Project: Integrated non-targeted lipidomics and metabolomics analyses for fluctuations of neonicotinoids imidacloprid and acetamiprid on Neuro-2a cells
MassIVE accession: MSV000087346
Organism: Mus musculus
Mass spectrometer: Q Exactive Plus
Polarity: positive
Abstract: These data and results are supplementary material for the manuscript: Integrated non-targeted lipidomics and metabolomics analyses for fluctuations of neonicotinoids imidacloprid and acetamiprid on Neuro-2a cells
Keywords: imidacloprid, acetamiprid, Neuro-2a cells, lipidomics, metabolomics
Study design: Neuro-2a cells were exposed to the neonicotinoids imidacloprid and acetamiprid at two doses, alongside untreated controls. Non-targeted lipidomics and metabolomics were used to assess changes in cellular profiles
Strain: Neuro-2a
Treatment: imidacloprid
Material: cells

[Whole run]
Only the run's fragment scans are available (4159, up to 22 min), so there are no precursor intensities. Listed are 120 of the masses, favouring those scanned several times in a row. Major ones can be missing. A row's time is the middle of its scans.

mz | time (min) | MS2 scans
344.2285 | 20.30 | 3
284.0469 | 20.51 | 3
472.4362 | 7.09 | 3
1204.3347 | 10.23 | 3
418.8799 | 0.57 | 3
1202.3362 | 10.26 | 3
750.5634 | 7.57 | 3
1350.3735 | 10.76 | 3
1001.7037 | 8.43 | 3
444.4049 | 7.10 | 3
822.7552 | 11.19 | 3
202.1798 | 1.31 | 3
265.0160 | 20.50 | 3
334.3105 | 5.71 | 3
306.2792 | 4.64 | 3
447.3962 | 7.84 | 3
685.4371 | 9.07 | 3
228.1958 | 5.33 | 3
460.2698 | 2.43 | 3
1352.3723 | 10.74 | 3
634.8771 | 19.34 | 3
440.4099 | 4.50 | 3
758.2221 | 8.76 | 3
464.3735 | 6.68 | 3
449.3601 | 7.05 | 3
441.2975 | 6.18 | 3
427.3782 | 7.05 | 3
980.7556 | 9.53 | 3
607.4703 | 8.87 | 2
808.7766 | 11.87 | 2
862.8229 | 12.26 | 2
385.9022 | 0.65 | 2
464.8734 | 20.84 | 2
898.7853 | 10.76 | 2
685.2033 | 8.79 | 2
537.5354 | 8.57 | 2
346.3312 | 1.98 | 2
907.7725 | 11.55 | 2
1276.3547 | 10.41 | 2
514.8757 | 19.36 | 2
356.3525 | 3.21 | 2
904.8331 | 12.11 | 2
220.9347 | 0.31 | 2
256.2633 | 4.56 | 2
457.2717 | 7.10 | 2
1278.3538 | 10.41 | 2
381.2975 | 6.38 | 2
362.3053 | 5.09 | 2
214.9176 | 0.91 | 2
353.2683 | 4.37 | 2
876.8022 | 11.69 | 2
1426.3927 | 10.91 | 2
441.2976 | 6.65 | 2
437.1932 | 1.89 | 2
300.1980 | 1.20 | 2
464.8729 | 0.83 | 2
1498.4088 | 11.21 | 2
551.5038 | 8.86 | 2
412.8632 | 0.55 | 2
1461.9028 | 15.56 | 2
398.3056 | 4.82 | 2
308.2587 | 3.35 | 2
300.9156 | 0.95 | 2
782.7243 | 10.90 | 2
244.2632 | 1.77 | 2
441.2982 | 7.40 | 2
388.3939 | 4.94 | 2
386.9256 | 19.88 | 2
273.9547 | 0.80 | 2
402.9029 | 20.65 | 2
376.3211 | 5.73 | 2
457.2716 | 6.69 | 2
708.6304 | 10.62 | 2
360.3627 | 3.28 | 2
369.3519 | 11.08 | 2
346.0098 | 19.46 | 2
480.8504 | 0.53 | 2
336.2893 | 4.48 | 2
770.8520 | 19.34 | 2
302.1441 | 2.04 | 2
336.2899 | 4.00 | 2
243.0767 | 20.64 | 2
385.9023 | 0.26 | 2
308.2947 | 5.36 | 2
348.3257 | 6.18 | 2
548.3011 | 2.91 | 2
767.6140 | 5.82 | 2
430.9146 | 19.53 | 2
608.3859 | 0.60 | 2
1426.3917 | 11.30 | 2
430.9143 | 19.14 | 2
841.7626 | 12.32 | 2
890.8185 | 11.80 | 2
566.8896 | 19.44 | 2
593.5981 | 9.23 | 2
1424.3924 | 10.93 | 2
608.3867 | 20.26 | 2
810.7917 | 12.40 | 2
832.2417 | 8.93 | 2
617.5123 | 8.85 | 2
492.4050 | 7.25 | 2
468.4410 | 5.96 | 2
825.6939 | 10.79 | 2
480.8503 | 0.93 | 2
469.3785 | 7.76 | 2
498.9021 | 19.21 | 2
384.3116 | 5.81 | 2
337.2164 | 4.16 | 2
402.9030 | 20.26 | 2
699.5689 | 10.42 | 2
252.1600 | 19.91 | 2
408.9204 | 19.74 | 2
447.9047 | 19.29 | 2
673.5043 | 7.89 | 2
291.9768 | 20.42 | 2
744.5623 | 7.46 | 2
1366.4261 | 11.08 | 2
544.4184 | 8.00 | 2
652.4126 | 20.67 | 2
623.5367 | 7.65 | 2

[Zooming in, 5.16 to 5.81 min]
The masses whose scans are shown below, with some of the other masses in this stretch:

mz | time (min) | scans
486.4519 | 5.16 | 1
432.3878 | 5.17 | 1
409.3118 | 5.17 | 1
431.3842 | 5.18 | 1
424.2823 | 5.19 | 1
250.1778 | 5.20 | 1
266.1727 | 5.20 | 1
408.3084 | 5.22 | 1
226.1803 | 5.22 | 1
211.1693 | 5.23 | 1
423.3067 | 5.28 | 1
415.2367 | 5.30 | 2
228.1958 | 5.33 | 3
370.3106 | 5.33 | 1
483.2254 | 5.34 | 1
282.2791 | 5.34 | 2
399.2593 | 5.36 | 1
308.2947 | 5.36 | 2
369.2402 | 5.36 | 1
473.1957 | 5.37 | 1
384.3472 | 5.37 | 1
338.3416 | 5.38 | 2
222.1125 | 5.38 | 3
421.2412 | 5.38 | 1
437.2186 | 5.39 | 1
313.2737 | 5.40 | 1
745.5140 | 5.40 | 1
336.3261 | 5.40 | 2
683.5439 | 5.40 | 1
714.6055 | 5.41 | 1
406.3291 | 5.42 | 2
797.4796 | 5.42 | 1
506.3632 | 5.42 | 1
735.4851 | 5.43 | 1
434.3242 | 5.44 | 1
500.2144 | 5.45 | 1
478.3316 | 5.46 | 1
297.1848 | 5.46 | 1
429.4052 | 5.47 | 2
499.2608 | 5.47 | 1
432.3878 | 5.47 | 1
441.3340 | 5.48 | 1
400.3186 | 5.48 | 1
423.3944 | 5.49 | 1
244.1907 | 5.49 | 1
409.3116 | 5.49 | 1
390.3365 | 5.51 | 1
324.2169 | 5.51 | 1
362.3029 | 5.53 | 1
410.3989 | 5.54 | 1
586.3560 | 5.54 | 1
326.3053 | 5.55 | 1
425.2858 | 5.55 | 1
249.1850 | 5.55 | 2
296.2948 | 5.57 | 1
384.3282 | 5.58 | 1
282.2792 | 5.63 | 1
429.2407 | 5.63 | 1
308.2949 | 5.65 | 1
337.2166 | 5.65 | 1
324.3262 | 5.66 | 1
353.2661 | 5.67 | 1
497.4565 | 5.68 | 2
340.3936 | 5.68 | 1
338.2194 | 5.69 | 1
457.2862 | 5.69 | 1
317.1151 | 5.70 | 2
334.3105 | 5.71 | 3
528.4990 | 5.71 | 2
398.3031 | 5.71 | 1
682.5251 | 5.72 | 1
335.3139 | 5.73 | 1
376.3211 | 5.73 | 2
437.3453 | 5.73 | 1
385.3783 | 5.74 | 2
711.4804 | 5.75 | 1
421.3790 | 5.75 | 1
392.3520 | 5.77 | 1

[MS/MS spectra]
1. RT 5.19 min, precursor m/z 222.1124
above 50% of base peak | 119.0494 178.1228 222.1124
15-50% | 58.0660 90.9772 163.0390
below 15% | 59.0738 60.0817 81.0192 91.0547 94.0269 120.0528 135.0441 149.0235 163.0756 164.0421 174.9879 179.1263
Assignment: The ion is C12H16NO3+.
Candidates for C12H16NO3 [M]+, with the chance of each:
C[N+](C)(C)CC(=O)c1ccc(C(=O)O)cc1 (in silico), p=0.09
C[N+](C)(C)C(C(=O)O)C(=O)c1ccccc1 (in silico), p=0.07
something else, p=0.84

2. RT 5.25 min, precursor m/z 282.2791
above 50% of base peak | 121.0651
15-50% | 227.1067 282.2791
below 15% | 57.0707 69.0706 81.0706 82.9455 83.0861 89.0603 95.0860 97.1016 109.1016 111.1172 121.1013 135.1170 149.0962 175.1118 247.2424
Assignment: The ion is C18H36NO+. This scan alone may not settle the call.

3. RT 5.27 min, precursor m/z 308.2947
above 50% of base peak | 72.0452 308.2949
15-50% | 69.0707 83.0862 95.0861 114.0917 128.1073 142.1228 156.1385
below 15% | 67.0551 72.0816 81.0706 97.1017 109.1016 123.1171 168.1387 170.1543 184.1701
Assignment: Tentatively the lipid FA 18:2 amide of dimethylamine (C20H37NO, [M+H]+).

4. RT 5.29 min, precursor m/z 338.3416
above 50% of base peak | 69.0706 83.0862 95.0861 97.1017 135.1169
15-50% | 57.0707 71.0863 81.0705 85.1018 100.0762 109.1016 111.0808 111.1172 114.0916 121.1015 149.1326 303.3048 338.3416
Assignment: The ion is C22H44NO+. Likely class: Fatty Acyls.

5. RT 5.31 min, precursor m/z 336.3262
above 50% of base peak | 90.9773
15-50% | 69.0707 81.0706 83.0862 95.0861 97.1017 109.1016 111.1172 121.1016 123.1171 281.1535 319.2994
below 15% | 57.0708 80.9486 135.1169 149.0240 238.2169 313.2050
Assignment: Ion formula probably C22H42NO+.

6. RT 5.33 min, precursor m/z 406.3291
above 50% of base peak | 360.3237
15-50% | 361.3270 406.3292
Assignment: Mass differences fit CH2O2 to 360.3237. Ion formula probably C23H45NNaO3+.
Candidates for C23H45NO3 [M+Na]+, with the chance of each:
Serinolamide A, CCCCCCCCCCCCCC=CCCC(=O)N(C)C(CO)COC, p=0.26
something else, p=0.74

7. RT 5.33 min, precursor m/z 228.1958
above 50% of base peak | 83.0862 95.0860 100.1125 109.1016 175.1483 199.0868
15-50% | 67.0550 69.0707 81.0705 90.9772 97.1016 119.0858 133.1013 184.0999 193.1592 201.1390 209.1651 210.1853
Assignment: The ion is C13H26NO2+.

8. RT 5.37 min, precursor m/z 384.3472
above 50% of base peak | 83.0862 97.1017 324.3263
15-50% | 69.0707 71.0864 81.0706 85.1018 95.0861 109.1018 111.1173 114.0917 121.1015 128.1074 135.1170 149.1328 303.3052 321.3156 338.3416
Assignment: The ion is C23H46NO3+.

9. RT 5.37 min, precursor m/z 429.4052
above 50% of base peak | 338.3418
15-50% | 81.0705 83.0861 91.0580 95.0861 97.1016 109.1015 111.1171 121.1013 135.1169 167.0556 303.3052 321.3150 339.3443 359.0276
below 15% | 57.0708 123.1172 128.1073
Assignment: Mass differences fit C3H9NO2 to 338.3418. Ion formula probably C25H53N2O3+. This scan alone may not settle the call.

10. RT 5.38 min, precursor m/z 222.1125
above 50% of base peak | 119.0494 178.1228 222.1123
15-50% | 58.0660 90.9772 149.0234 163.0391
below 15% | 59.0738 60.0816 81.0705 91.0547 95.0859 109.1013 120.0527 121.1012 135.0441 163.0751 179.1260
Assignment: The ion is C12H16NO3+.
Candidates for C12H16NO3 [M]+, with the chance of each:
C[N+](C)(C)CC(=O)c1ccc(C(=O)O)cc1 (in silico), p=0.09
C[N+](C)(C)C(C(=O)O)C(=O)c1ccccc1 (in silico), p=0.07
something else, p=0.84

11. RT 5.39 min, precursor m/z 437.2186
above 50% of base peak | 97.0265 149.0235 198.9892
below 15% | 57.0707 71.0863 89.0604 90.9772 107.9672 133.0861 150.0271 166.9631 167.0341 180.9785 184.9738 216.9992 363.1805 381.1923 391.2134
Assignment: Small ions: 89.0604 C4H9O2+, 71.0863 C5H11+, 57.0707 C4H9+. No formula scored well. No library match.

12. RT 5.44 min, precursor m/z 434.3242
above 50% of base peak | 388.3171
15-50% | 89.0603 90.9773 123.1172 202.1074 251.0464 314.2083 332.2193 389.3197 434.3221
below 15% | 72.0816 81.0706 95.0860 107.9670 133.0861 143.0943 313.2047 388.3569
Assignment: Small ions: 95.0860 C7H11+, 89.0603 C4H9O2+, 81.0706 C6H9+, 72.0816 C4H10N+. Commonly read as 89.0603 (polyethylene glycol unit), though other structures fit. No formula scored well. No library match.

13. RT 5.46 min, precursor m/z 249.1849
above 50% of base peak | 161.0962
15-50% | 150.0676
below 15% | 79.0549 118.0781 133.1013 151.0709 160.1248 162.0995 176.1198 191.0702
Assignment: Likely formula C16H24O2 ([M+H]+, ion C16H25O2+).

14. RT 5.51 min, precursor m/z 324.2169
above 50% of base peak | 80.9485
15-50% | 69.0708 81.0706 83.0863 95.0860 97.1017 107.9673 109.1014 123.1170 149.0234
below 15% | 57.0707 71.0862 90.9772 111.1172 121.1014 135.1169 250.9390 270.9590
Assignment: Ion formula probably C18H30NO4+.

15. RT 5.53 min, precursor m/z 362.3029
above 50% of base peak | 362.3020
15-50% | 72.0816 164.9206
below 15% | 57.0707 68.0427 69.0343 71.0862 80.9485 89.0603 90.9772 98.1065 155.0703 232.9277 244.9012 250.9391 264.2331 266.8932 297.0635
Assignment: Small ions: 89.0603 C4H9O2+, 72.0816 C4H10N+, 71.0862 C5H11+, 69.0343 C4H5O+, 57.0707 C4H9+. Commonly read as 89.0603 (polyethylene glycol unit), though other structures fit. No formula scored well. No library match.

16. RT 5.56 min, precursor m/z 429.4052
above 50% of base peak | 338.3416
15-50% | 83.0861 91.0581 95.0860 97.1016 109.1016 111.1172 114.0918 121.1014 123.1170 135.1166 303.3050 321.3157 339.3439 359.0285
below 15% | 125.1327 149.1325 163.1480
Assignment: Ion formula probably C25H53N2O3+. This scan alone may not settle the call.

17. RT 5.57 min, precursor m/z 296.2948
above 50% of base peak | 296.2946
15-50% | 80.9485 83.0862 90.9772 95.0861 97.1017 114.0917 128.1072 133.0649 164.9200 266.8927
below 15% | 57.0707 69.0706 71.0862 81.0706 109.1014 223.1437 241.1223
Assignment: The ion is C19H38NO+.

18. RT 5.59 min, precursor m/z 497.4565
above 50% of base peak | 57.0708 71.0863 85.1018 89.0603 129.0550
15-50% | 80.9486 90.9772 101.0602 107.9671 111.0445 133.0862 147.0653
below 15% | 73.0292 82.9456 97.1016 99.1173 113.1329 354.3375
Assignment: Small ions: 129.0550 C6H9O3+, 89.0603 C4H9O2+, 85.1018 C6H13+, 71.0863 C5H11+, 57.0708 C4H9+. Commonly read as 89.0603 (polyethylene glycol unit), though other structures fit. No formula scored well. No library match.

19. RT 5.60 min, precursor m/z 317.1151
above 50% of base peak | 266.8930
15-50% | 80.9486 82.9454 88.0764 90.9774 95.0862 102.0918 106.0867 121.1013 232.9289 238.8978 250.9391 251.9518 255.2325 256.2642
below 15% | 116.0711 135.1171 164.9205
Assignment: Small ions: 121.1013 C9H13+, 106.0867 C4H12NO2+, 102.0918 C5H12NO+, 95.0862 C7H11+, 88.0764 C4H10NO+. No formula scored well. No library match.

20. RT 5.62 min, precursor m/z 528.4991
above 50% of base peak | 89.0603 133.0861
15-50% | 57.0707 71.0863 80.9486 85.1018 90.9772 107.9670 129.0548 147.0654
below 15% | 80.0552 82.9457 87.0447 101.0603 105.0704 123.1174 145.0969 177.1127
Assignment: Ion formula probably C32H66NO4+. This ion alone may not settle the call.

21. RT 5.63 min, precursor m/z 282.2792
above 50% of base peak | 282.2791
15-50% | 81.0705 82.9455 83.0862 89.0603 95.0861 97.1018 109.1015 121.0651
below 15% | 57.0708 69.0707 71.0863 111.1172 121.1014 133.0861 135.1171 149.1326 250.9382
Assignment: The ion is C18H36NO+.

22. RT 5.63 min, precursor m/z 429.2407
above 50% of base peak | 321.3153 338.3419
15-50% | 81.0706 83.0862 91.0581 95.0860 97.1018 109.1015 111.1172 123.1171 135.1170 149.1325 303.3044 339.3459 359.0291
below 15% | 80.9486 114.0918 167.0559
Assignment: Small ions: 135.1170 C10H15+, 111.1172 C8H15+, 97.1018 C7H13+, 95.0860 C7H11+, 83.0862 C6H11+. No formula scored well. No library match.

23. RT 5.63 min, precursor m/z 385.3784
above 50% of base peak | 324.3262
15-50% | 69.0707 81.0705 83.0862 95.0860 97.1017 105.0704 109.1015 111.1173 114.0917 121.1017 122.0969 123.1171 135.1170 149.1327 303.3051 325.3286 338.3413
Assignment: Small ions: 122.0969 C8H12N+, 111.1173 C8H15+, 105.0704 C8H9+, 97.1017 C7H13+, 83.0862 C6H11+. Tentative formulas, best first: C23H49N2O2+ 0.55. The first would be C23H48N2O2 as [M+H]+. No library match.

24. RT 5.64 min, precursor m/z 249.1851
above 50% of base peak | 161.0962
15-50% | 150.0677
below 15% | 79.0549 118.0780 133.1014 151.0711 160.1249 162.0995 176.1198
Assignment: Likely formula C16H24O2 ([M+H]+, ion C16H25O2+).

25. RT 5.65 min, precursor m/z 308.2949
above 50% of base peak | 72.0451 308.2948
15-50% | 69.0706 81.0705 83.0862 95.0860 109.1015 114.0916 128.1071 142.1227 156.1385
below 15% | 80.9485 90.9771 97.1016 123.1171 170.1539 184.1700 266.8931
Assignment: Tentatively the lipid FA 18:2 amide of dimethylamine (C20H37NO, [M+H]+).

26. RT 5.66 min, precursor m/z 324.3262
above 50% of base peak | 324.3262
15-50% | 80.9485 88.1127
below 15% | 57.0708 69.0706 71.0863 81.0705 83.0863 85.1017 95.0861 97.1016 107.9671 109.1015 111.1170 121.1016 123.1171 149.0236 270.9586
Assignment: Likely formula C21H41NO ([M+H]+, ion C21H42NO+).
Candidates for C21H41NO [M+H]+, with the chance of each:
amylamine-C16:1, CCCCCCC=CCCCCCCCC(=O)NCCCCC, p=0.12
something else, p=0.88

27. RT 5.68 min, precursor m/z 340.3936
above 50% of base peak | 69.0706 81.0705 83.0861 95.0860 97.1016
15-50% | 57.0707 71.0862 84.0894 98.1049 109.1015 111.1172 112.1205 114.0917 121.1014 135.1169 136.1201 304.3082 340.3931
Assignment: Small ions: 97.1016 C7H13+, 95.0860 C7H11+, 83.0861 C6H11+, 81.0705 C6H9+, 69.0706 C5H9+. Tentative formulas, best first: C23H50N+ 0.56. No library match.

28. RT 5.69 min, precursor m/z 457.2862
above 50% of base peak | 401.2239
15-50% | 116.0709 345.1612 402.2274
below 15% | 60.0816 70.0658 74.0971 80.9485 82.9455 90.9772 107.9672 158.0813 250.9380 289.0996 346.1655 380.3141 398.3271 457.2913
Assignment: Mass differences fit C4H8 to 401.2239. Small ions: 116.0709 C5H10NO2+, 74.0971 C4H12N+. No formula scored well. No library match.

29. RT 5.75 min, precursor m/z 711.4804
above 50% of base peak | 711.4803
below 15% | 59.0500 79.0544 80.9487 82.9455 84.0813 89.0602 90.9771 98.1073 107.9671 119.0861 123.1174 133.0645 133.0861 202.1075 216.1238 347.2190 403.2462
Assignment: Small ions: 119.0861 C9H11+, 89.0602 C4H9O2+, 84.0813 C5H10N+, 79.0544 C6H7+, 59.0500 C3H7O+. Commonly read as 89.0602 (polyethylene glycol unit), 84.0813 (lysine or pipecolate immonium), though other structures fit. No formula scored well. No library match.

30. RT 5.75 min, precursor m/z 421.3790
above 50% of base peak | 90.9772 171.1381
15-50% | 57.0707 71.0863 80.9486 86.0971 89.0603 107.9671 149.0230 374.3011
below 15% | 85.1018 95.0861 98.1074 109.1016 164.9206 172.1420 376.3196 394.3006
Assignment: Small ions: 95.0861 C7H11+, 89.0603 C4H9O2+, 86.0971 C5H12N+, 71.0863 C5H11+, 57.0707 C4H9+. Commonly read as 89.0603 (polyethylene glycol unit), 86.0971 (leucine or isoleucine immonium), though other structures fit. No formula scored well. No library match.

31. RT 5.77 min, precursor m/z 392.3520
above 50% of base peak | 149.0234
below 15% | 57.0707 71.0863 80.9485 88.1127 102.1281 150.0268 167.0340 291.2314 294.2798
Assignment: Small ions: 102.1281 C6H16N+, 71.0863 C5H11+, 57.0707 C4H9+. No formula scored well. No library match.

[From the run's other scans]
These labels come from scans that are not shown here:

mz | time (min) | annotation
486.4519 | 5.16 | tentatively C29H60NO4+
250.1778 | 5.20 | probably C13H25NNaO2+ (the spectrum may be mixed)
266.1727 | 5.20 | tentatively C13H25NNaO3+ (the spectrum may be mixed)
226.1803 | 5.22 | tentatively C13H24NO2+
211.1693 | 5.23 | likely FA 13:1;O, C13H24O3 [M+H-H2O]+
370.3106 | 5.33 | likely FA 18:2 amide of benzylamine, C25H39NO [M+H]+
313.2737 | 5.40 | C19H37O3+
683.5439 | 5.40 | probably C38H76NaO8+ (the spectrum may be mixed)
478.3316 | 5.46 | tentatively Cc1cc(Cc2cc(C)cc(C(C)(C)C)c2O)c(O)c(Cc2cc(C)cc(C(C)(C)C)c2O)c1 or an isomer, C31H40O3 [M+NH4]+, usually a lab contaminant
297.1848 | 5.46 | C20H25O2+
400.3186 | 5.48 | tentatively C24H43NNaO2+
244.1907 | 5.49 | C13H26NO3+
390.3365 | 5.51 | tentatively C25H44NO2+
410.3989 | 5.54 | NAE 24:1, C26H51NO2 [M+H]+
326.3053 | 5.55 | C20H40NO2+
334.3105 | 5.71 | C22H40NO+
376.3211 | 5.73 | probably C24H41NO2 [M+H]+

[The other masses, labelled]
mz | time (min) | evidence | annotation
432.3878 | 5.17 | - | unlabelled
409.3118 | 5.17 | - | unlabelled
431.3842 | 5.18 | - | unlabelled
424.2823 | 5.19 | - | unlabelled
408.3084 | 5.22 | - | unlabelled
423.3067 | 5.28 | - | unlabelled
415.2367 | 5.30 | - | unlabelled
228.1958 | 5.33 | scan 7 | C13H26NO2+
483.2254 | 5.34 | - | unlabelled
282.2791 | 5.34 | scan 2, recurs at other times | probably C18H36NO+ (perhaps background, or a peak's tail)
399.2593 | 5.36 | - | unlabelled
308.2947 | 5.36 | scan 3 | tentatively FA 18:2 amide of dimethylamine, C20H37NO [M+H]+
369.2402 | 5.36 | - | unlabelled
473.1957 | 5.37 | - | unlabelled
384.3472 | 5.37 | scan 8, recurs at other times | C23H46NO3+ (perhaps background, or a peak's tail)
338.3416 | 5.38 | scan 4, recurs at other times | C22H44NO+ (perhaps background, or a peak's tail)
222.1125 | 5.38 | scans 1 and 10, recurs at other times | C12H16NO3+ (perhaps background, or a peak's tail)
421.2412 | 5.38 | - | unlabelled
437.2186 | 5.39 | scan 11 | unlabelled
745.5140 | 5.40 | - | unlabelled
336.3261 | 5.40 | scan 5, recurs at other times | tentatively C22H42NO+ (perhaps background, or a peak's tail)
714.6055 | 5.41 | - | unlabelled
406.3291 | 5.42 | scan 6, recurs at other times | tentatively C23H45NNaO3+ (perhaps background, or a peak's tail)
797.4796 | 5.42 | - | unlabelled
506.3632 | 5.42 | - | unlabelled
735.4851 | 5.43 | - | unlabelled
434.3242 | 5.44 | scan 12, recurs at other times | unlabelled (perhaps background, or a peak's tail)
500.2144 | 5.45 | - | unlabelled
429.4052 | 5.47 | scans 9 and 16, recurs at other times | tentatively C25H53N2O3+ (perhaps background, or a peak's tail)
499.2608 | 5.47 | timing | probably [M+K]+ of the molecule that gives 478.3316 (C31H40O3), usually a lab contaminant
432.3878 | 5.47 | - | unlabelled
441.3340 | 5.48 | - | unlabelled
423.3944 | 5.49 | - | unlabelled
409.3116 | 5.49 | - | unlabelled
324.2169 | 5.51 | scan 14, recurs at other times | tentatively C18H30NO4+ (perhaps background, or a peak's tail)
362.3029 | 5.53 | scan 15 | unlabelled
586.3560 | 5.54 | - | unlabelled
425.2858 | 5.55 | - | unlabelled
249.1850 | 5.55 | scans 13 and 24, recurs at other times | probably C16H24O2 [M+H]+ (perhaps background, or a peak's tail)
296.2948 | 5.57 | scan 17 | C19H38NO+
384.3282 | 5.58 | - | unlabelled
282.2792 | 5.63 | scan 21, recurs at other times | C18H36NO+ (perhaps background, or a peak's tail)
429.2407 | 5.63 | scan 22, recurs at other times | unlabelled (perhaps background, or a peak's tail)
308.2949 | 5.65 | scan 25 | tentatively FA 18:2 amide of dimethylamine, C20H37NO [M+H]+
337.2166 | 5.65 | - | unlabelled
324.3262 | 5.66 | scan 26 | probably C21H41NO [M+H]+
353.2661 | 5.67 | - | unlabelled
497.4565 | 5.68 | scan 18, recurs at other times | unlabelled (perhaps background, or a peak's tail)
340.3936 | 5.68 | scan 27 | unlabelled
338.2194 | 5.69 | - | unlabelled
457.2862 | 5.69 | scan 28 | unlabelled
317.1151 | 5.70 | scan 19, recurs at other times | unlabelled (perhaps background, or a peak's tail)
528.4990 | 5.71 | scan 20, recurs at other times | tentatively C32H66NO4+ (perhaps background, or a peak's tail)
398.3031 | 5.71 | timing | probably [M+Na]+ of the molecule that gives 376.3211 (C24H41NO2)
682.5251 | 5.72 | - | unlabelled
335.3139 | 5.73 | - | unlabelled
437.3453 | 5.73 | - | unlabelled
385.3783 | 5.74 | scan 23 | unlabelled
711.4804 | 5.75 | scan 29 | unlabelled
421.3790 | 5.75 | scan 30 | unlabelled
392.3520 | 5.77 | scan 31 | unlabelled

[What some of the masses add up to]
- At 5.46 min, 2 masses probably come from one molecule, tentatively Cc1cc(Cc2cc(C)cc(C(C)(C)C)c2O)c(O)c(Cc2cc(C)cc(C(C)(C)C)c2O)c1 or an isomer (C31H40O3), usually a lab contaminant: 478.3316 [M+NH4]+ and 499.2608 [M+K]+.
- At 5.73 min, 2 masses probably come from one molecule, C24H41NO2: 376.3211 [M+H]+ and 398.3031 [M+Na]+.